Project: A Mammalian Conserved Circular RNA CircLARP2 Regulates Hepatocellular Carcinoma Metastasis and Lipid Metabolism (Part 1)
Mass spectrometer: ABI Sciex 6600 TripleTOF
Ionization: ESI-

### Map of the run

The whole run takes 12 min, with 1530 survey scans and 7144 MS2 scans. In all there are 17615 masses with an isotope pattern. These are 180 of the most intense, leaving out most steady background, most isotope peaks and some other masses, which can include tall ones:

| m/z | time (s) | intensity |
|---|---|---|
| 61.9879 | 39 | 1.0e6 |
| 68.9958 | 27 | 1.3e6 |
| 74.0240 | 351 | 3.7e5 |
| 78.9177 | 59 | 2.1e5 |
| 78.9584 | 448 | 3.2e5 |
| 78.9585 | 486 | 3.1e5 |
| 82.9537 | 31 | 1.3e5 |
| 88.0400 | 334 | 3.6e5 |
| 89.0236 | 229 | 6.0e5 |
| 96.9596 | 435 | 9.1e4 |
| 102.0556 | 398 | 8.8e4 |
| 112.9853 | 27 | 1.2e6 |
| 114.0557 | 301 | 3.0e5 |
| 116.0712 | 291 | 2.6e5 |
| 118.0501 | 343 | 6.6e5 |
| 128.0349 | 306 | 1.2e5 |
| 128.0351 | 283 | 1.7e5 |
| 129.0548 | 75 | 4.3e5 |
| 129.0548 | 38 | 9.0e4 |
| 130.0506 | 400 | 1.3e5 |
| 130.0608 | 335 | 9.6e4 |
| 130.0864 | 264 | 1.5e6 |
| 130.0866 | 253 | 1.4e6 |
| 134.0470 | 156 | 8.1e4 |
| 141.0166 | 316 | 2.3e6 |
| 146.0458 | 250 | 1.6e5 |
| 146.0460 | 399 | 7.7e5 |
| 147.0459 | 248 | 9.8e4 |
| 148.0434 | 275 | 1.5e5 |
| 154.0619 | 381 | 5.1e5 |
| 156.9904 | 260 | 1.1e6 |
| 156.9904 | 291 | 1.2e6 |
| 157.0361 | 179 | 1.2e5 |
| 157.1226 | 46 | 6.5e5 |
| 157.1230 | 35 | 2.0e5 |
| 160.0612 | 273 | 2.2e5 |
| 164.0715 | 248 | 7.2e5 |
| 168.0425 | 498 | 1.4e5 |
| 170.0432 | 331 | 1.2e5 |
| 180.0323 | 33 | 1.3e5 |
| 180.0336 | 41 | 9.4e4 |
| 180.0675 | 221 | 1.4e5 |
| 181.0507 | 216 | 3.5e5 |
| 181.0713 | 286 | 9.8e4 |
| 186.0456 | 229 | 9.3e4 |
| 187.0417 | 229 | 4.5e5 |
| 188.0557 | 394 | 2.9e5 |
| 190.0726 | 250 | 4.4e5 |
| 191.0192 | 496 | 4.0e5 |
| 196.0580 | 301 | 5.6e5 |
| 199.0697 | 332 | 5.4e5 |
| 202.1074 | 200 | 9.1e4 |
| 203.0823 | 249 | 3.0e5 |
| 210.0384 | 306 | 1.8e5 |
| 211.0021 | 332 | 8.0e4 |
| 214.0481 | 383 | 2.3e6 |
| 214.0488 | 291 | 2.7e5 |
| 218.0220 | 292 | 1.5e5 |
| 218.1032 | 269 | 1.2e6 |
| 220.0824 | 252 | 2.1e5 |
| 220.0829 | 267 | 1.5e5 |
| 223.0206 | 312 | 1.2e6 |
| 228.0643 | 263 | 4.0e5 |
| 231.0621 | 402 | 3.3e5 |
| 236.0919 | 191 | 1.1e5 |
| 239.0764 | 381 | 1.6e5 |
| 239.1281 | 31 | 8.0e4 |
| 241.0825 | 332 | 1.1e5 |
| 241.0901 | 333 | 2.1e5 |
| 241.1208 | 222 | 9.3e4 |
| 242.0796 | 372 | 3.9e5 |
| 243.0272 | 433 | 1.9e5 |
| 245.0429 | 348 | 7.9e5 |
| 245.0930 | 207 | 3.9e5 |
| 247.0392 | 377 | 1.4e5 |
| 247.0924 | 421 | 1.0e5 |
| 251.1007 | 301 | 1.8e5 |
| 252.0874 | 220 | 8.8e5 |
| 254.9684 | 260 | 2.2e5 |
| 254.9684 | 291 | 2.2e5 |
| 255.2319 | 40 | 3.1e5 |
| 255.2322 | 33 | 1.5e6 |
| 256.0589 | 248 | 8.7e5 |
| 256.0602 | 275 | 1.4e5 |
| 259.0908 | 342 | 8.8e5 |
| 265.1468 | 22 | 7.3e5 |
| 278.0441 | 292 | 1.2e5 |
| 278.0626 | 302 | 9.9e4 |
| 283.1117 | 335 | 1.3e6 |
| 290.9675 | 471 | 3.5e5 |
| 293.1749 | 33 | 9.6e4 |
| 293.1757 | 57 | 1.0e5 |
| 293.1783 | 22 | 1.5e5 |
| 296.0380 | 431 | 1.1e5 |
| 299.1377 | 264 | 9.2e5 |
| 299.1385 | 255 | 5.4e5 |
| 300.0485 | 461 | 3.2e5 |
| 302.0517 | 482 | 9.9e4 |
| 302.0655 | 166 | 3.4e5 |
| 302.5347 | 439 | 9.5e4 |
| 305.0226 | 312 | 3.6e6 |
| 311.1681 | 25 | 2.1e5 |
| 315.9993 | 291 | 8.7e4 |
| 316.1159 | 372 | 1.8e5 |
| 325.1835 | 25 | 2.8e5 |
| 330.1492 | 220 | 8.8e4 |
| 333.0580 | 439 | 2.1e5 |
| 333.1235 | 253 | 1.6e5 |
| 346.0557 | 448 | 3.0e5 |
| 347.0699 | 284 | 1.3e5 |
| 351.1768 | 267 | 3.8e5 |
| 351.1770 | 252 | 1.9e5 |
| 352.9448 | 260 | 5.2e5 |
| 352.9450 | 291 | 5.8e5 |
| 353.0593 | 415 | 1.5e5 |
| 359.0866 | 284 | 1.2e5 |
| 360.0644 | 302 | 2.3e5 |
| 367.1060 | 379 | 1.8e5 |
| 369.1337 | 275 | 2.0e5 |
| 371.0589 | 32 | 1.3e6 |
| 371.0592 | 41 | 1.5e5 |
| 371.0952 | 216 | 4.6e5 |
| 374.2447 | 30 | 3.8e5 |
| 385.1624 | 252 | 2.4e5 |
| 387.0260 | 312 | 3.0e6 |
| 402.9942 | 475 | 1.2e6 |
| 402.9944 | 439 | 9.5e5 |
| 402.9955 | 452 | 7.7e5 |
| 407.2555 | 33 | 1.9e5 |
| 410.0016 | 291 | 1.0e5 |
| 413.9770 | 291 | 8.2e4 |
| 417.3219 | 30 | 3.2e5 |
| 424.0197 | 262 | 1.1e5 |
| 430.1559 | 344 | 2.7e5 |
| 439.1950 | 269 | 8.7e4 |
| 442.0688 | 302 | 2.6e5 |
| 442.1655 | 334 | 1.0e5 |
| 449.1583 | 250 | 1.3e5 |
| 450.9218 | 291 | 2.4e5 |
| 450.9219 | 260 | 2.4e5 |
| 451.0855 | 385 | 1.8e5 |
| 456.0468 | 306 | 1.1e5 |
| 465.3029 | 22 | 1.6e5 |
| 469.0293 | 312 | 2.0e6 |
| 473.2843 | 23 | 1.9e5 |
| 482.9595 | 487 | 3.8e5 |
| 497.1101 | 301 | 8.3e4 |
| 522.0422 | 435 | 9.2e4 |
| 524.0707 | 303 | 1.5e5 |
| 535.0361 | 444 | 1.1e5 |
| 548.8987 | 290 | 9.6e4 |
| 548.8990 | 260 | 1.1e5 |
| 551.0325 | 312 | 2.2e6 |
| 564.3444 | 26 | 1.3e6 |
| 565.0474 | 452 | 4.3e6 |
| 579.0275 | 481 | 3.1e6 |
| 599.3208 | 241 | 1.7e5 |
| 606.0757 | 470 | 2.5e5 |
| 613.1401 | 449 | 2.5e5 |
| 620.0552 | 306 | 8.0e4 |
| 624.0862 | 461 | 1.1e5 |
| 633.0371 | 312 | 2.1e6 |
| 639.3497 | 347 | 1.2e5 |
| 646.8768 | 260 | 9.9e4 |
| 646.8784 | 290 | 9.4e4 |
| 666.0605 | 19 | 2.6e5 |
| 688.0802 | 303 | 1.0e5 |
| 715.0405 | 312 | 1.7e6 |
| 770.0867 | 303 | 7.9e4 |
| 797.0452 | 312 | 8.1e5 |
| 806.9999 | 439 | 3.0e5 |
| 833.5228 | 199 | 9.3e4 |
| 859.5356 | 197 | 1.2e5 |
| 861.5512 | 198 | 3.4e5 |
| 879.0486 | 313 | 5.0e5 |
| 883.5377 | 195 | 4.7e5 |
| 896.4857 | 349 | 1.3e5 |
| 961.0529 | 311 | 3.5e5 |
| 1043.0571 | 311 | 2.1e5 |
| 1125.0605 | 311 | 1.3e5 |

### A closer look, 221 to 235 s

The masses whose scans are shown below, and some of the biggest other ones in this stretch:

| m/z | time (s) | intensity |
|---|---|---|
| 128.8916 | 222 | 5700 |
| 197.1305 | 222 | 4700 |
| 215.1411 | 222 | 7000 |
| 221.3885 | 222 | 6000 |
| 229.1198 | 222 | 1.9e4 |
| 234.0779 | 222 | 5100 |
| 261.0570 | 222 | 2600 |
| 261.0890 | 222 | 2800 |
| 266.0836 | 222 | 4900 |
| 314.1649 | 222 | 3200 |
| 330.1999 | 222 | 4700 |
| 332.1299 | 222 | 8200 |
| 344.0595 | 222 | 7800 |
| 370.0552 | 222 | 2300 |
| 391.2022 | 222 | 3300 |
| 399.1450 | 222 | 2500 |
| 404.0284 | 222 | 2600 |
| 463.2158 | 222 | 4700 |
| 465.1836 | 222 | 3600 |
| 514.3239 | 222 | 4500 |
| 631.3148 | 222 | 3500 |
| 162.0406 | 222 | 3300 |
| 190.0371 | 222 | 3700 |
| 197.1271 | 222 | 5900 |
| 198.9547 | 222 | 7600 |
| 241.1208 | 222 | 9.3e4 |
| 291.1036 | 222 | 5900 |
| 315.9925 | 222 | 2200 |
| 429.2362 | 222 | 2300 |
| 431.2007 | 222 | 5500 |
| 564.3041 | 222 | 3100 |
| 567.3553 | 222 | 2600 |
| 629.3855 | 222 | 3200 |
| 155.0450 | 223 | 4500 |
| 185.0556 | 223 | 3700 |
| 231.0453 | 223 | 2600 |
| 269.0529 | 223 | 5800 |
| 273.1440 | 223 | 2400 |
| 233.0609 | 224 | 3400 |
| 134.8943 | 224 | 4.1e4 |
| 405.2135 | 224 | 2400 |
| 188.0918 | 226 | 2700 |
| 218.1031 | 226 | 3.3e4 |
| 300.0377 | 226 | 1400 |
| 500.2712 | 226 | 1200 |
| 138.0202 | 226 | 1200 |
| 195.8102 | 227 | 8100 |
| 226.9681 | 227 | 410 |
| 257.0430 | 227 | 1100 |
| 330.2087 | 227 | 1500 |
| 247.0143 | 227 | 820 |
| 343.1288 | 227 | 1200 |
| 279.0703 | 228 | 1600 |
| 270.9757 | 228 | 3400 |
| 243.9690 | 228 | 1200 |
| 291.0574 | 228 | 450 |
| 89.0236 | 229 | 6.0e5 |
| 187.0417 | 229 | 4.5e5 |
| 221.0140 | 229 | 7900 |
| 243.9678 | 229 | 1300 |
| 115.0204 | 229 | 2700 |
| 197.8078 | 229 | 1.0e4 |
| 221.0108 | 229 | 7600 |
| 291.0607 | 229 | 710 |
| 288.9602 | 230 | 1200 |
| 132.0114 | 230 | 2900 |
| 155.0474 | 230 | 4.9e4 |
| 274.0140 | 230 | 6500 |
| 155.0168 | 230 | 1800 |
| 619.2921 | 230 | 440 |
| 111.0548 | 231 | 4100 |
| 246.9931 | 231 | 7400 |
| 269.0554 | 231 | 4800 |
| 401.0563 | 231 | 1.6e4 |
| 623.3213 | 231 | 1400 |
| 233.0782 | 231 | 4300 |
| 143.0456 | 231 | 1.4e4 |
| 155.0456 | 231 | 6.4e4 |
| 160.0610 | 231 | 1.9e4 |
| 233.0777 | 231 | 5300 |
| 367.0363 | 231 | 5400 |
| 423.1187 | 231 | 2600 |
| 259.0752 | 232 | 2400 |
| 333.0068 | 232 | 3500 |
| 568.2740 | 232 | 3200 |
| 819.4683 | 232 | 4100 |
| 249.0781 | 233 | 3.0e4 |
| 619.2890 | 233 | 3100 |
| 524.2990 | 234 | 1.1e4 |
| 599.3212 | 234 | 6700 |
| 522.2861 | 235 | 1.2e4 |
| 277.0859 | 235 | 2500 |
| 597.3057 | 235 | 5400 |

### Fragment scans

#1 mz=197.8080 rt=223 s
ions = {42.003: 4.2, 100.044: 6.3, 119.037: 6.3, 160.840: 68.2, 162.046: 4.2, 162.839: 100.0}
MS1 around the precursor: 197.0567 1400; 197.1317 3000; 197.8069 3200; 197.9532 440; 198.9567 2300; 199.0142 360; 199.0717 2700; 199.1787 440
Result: Reads as inorganic or metal-containing ion. Estimated probability 0.65. The spectrum may be mixed.

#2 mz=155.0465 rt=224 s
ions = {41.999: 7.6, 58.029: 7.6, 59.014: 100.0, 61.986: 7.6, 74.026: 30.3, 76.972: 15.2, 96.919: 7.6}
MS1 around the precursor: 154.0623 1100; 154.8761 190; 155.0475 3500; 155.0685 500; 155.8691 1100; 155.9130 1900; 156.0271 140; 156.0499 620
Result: Ion formula probably C6H7N2O3-. This scan alone may not settle the call. Estimated probability 0.85.
Fragment ions:
- 74.026 C2H4NO2- loss of C4H3NO
- 59.014 C2H3O2- loss of C4H4N2O
- 58.029 C2H4NO- loss of C4H3NO2
- 41.999 CNO- loss of C5H7NO2

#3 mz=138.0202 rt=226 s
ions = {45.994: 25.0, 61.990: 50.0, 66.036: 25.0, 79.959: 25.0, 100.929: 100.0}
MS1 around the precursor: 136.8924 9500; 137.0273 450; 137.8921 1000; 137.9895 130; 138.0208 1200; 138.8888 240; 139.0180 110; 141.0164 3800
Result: Ion formula probably C6H4NO3-. Much of the strong signal is not assigned to this ion. The spectrum may be mixed.

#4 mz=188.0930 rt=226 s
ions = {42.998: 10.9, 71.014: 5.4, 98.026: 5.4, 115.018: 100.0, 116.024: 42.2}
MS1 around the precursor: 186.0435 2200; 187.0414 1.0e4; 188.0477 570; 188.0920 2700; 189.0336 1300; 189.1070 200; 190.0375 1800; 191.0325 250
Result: Ion formula probably C8H14NO4-. This scan alone may not settle the call. Much of the strong signal is not assigned to this ion.

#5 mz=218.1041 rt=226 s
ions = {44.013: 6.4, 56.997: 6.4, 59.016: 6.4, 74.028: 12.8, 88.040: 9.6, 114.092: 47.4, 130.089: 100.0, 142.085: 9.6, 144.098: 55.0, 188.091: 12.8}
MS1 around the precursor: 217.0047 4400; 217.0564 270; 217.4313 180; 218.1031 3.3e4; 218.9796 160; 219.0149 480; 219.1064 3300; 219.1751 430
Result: Ion C9H16NO5-, likely [M-H]- of C9H17NO5; structure open. Much of the strong signal is not assigned to this ion.

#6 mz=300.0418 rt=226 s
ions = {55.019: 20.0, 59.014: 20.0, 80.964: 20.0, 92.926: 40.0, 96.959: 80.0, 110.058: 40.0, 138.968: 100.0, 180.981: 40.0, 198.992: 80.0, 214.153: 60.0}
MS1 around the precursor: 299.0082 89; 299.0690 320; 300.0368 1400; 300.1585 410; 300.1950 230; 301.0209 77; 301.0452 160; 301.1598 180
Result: Ion C8H14NO9S-, likely [M-H]- of C8H15NO9S; structure open.

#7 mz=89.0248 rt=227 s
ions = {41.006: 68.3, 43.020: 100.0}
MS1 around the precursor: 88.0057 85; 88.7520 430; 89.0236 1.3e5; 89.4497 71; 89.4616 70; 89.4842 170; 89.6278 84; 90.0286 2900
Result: Ion formula probably C3H5O3-. This scan alone may not settle the call.

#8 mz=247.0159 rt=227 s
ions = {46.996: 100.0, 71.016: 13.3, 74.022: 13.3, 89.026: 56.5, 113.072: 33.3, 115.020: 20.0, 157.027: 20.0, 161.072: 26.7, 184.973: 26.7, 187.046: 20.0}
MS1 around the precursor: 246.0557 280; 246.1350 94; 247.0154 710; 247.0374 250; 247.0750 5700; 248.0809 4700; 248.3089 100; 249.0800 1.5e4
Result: No annotation. The spectrum may be mixed.

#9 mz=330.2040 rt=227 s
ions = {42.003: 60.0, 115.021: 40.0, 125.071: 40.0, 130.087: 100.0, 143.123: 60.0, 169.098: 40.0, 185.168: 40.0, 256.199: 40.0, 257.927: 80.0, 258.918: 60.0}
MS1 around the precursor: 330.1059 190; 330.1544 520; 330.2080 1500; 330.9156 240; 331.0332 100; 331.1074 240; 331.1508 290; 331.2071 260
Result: Ion C15H28N3O5-, likely [M-H]- of C15H29N3O5; structure open. Much of the strong signal is not assigned to this ion.

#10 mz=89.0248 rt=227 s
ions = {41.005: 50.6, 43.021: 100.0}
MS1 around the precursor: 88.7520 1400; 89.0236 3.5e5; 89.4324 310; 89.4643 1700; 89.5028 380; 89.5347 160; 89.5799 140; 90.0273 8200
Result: Ion formula C3H5O3-; adduct and structure open. This scan alone may not settle the call.

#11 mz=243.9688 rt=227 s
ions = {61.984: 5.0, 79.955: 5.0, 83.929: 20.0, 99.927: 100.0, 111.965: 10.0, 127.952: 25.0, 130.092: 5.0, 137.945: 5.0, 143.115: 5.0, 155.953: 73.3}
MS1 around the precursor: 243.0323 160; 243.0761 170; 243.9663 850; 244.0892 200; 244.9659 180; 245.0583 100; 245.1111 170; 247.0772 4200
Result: Reads as inorganic or metal-containing ion. Estimated probability 0.80.

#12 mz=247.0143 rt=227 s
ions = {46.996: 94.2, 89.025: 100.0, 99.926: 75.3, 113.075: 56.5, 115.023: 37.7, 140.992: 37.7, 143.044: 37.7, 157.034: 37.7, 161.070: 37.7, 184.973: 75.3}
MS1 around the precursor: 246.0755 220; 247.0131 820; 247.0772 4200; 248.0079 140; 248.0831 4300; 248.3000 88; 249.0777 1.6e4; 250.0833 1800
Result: Low-mass fragments fit 89.025 C3H5O3-. Possible markers: 89.025 (lactate). The spectrum may be mixed.

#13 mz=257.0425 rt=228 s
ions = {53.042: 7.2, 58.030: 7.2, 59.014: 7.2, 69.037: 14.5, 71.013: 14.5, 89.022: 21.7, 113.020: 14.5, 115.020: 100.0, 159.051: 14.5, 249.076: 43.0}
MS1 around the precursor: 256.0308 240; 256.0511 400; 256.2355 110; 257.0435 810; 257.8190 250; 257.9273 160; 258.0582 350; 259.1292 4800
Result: Low-mass fragments fit 71.013 C3H3O2-, 59.014 C2H3O2-, 58.030 C2H4NO-.

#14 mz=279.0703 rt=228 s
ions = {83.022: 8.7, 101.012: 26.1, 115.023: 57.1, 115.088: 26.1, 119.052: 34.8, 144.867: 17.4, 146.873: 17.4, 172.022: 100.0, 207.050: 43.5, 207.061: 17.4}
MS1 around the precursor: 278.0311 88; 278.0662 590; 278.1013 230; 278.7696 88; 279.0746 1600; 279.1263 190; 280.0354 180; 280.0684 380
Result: Low-mass fragments fit 115.088 C5H11N2O-.

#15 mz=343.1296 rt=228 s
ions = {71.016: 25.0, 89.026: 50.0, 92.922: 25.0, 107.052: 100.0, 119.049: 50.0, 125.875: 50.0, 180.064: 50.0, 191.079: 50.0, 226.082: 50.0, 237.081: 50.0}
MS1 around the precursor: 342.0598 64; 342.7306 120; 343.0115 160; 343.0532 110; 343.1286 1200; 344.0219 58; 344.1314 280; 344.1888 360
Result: Ion formula probably C18H19N2O5-. Much of the strong signal is not assigned to this ion.

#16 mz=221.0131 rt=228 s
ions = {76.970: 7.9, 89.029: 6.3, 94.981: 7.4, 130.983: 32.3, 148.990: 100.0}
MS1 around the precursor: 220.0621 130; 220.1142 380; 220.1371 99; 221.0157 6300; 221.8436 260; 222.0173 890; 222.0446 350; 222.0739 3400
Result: Reads as metal adduct ion. Estimated probability 0.58.

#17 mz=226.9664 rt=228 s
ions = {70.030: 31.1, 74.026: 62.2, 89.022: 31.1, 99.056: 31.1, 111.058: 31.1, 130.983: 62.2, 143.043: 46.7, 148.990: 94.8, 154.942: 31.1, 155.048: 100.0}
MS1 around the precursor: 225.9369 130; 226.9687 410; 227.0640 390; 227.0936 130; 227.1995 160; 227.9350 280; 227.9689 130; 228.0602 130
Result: Not annotated. The spectrum may be mixed.

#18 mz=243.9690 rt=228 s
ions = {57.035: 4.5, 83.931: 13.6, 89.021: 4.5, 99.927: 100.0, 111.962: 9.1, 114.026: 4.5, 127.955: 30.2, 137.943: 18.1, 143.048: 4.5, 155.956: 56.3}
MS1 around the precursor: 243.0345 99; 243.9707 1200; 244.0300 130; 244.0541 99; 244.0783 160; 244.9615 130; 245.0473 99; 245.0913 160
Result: Reads as inorganic or metal-containing ion. Estimated probability 0.80.

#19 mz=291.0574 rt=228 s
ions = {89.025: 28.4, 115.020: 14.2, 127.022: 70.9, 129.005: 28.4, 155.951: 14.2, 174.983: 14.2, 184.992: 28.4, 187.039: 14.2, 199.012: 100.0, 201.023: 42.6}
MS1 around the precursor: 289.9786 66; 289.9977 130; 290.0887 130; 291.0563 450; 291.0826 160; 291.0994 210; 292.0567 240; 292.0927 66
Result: Losses from the precursor: C6H10O5 to 129.005. Low-mass fragments fit 89.025 C3H5O3-. Possible markers: 89.025 (lactate).

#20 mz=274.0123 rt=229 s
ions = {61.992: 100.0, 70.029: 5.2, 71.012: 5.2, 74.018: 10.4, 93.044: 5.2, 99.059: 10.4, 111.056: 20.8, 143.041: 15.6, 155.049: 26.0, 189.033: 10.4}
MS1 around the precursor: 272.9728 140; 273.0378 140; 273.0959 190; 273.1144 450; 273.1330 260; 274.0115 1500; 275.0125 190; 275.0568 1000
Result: Low-mass fragments fit 111.056 C5H7N2O-, 70.029 C3H4NO-.

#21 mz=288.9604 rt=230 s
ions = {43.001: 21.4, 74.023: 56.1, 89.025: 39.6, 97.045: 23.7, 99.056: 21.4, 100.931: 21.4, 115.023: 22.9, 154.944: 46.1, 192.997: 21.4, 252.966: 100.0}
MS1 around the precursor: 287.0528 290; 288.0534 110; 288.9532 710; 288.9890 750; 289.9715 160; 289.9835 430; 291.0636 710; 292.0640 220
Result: Unassigned.

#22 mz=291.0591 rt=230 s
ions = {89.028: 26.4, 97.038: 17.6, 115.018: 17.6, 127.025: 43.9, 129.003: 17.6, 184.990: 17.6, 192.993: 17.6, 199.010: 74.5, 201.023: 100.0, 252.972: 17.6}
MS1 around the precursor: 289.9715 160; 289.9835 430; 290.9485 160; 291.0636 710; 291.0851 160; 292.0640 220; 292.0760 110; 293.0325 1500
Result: Ranked ion formulas (unconfirmed): C9H15N4O3S2-, score 0.09.

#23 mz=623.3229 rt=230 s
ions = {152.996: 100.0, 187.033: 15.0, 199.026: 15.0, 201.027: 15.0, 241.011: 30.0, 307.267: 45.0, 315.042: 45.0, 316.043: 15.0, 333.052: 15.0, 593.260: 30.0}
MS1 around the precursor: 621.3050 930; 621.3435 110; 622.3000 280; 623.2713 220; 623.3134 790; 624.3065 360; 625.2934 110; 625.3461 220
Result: Level 3: LPI 20:2 | C29H53O12P | [M-H]-.
Fragment ions:
- 333.052 C16H14O6P-
- 315.042 C16H12O5P-
- 241.011 C6H10O8P-
- 199.026 C8H7O6-
- 152.996 C3H6O5P-

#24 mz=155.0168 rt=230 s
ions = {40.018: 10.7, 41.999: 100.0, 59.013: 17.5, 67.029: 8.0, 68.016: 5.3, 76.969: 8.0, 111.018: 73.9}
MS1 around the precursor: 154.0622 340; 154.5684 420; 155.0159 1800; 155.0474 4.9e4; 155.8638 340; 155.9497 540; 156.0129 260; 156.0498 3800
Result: Not annotated. The spectrum may be mixed.

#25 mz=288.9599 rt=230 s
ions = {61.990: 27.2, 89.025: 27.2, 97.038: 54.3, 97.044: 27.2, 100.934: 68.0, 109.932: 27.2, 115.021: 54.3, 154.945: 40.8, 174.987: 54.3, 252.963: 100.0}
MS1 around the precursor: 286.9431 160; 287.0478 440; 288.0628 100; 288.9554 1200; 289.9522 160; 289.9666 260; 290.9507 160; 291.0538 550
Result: Not annotated.

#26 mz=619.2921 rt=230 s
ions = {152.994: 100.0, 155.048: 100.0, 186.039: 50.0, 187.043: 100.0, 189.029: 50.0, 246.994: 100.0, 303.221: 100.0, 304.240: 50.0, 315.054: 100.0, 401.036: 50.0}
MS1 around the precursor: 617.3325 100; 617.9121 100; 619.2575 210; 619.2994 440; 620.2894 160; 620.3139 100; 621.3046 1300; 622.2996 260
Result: Ion formula C29H48O12P-; adduct and structure open. This scan alone may not settle the call.

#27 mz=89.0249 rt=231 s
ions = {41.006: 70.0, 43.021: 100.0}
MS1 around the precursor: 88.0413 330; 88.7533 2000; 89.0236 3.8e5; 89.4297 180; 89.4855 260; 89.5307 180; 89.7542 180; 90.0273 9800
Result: Ion formula C3H5O3-; adduct and structure open. This scan alone may not settle the call.

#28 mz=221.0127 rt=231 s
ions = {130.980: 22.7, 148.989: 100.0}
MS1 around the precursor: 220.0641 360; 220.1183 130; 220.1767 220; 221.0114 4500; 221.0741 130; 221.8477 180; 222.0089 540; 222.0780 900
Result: Reads as metal adduct ion. Estimated probability 0.58.

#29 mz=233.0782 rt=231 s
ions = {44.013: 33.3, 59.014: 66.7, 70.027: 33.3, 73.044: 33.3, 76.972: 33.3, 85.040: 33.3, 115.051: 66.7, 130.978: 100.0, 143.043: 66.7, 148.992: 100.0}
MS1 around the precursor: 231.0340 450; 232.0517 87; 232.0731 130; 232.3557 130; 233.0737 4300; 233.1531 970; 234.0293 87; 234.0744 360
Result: Ion formula probably C8H13N2O6-. The call may need more than this one scan.

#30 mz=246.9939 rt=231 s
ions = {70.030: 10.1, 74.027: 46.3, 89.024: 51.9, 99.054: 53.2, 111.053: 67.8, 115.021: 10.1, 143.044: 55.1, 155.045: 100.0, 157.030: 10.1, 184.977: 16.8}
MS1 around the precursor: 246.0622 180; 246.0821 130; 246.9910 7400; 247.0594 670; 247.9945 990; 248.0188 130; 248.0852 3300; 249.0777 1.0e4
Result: Unassigned.

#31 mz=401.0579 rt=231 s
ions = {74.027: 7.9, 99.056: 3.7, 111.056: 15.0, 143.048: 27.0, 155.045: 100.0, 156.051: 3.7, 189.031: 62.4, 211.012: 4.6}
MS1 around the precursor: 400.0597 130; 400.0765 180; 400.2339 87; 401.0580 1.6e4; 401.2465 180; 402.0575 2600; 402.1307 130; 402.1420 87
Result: Ion formula C12H18N4NaO6S2-; adduct and structure open. Another ion of the same compound would help confirm this. Estimated probability 0.93.
Fragment ions:
- 143.048 C8H8NaO-
- 111.056 C5H7N2O-

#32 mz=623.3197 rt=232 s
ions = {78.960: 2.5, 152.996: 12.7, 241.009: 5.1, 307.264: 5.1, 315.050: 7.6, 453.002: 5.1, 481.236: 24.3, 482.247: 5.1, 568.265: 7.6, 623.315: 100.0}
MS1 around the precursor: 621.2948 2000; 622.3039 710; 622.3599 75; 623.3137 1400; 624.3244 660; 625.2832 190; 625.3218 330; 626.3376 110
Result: Ion formula C29H52O12P-; adduct and structure open. This scan alone may not settle the call.

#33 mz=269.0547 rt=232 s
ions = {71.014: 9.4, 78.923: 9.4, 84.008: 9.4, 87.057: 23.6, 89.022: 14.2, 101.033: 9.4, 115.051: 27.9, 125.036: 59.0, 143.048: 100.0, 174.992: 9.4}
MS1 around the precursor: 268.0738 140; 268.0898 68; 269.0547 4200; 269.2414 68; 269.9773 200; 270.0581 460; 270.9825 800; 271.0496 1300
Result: Low-mass fragments fit 87.057 C3H7N2O-, 84.008 C3H2NO2-, 71.014 C3H3O2-.

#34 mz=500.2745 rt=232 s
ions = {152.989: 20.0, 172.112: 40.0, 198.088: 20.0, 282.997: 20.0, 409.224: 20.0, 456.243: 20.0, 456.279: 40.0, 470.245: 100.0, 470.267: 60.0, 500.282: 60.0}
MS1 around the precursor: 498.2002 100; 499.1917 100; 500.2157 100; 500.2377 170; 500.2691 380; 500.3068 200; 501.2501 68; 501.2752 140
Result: Ion formula probably C25H43NO7P-. Another ion of the same compound would help confirm this. Estimated probability 0.65.
Fragment ions:
- 500.282 C25H43NO7P- (precursor)
- 470.267 C24H41NO6P- loss of CH2O
- 470.245 C24H39O7P-•
- 172.112 C12H14N-

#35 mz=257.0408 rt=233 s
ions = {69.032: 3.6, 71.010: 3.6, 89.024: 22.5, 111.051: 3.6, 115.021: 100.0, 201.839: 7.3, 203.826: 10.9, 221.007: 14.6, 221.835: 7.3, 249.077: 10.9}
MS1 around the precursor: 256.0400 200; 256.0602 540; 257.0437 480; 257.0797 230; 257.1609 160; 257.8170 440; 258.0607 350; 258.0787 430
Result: Low-mass fragments fit 89.024 C3H5O3-. Possible markers: 89.024 (lactate). Ranked ion formulas (unconfirmed): C11H14O3PS-, score 0.17. The spectrum may be mixed.

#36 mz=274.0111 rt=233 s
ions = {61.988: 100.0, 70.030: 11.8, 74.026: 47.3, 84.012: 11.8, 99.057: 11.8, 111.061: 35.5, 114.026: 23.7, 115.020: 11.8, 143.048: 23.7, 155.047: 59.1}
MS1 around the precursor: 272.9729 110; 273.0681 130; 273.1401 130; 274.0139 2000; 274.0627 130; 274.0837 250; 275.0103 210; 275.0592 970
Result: Low-mass fragments fit 74.026 C2H4NO2-, 70.030 C3H4NO-. Possible markers: 74.026 (glycinate).

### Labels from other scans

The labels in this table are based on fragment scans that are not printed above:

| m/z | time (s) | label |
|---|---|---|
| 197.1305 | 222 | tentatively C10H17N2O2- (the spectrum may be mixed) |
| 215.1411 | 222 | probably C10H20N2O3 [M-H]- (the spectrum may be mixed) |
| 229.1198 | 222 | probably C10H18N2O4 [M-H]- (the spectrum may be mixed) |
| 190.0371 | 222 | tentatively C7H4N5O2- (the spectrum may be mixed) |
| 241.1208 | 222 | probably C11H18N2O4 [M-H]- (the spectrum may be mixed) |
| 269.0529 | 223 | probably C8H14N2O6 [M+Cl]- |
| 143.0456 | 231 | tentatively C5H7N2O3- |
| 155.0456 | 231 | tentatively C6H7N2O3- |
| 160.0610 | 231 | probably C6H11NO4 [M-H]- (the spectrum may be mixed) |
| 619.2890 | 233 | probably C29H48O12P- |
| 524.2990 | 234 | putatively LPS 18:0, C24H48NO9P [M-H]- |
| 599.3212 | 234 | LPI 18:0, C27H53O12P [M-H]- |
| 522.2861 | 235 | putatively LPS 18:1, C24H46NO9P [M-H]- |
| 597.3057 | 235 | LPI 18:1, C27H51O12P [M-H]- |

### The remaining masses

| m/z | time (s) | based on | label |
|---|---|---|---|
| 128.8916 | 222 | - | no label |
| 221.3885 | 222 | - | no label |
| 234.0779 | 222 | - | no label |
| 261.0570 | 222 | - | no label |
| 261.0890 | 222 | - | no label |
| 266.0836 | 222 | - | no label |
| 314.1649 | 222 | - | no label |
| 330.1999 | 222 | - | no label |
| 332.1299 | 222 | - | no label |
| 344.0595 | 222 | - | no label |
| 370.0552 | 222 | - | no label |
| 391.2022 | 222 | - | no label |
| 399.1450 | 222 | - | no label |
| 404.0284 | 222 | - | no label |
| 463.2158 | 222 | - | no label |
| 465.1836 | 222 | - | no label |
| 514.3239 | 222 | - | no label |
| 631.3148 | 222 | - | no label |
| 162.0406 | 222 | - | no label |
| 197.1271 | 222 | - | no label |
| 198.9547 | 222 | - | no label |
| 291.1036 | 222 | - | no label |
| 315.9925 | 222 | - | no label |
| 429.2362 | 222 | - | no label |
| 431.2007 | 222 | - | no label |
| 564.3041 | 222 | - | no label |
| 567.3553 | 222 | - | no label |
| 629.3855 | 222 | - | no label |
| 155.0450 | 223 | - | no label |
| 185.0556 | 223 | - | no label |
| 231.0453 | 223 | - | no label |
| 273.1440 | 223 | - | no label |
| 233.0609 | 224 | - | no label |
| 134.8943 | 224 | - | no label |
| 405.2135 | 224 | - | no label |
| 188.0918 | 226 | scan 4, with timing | C8H14NO4-, probably an in-source fragment of the molecule that gives 218.1031 (C9H17NO5) |
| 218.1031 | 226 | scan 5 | probably C9H17NO5 [M-H]- (the spectrum may be mixed) |
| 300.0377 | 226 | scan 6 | probably C8H15NO9S [M-H]- |
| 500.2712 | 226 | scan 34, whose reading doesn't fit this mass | no label |
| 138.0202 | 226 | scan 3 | tentatively C6H4NO3- (the spectrum may be mixed) |
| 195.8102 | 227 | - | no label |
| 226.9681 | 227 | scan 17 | no label |
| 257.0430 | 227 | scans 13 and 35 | no label |
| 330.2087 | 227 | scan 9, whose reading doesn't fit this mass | no label |
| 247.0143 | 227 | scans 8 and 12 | no label |
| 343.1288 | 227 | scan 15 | tentatively C18H19N2O5- (the spectrum may be mixed) |
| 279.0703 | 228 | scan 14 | no label |
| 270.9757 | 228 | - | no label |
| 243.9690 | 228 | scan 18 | probably an inorganic or metal-containing ion |
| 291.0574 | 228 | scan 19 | no label |
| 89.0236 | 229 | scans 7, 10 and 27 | tentatively C3H5O3- |
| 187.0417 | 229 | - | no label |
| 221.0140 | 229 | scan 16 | probably a metal adduct ion |
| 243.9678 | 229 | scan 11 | probably an inorganic or metal-containing ion |
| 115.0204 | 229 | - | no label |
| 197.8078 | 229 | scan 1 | probably an inorganic or metal-containing ion |
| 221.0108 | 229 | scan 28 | probably a metal adduct ion |
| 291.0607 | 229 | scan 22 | no label |
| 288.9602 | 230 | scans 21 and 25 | no label |
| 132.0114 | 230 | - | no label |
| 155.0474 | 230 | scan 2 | tentatively C6H7N2O3- |
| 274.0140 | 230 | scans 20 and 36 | no label |
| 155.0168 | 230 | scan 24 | no label |
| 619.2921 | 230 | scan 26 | probably C29H48O12P- |
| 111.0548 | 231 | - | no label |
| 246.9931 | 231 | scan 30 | no label |
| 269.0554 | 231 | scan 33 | no label |
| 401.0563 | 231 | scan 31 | probably C12H18N4NaO6S2- |
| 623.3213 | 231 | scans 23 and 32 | LPI 20:2, C29H53O12P [M-H]- |
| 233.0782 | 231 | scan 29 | tentatively C8H13N2O6- |
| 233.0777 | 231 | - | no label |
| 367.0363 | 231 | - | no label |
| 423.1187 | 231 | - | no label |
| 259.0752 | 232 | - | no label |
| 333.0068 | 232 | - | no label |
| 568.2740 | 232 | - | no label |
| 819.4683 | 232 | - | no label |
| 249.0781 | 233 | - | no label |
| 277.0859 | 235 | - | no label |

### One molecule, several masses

- At 226 s, 2 masses probably come from one molecule, C9H17NO5: 218.1031 [M-H]- and 188.0918 fragment.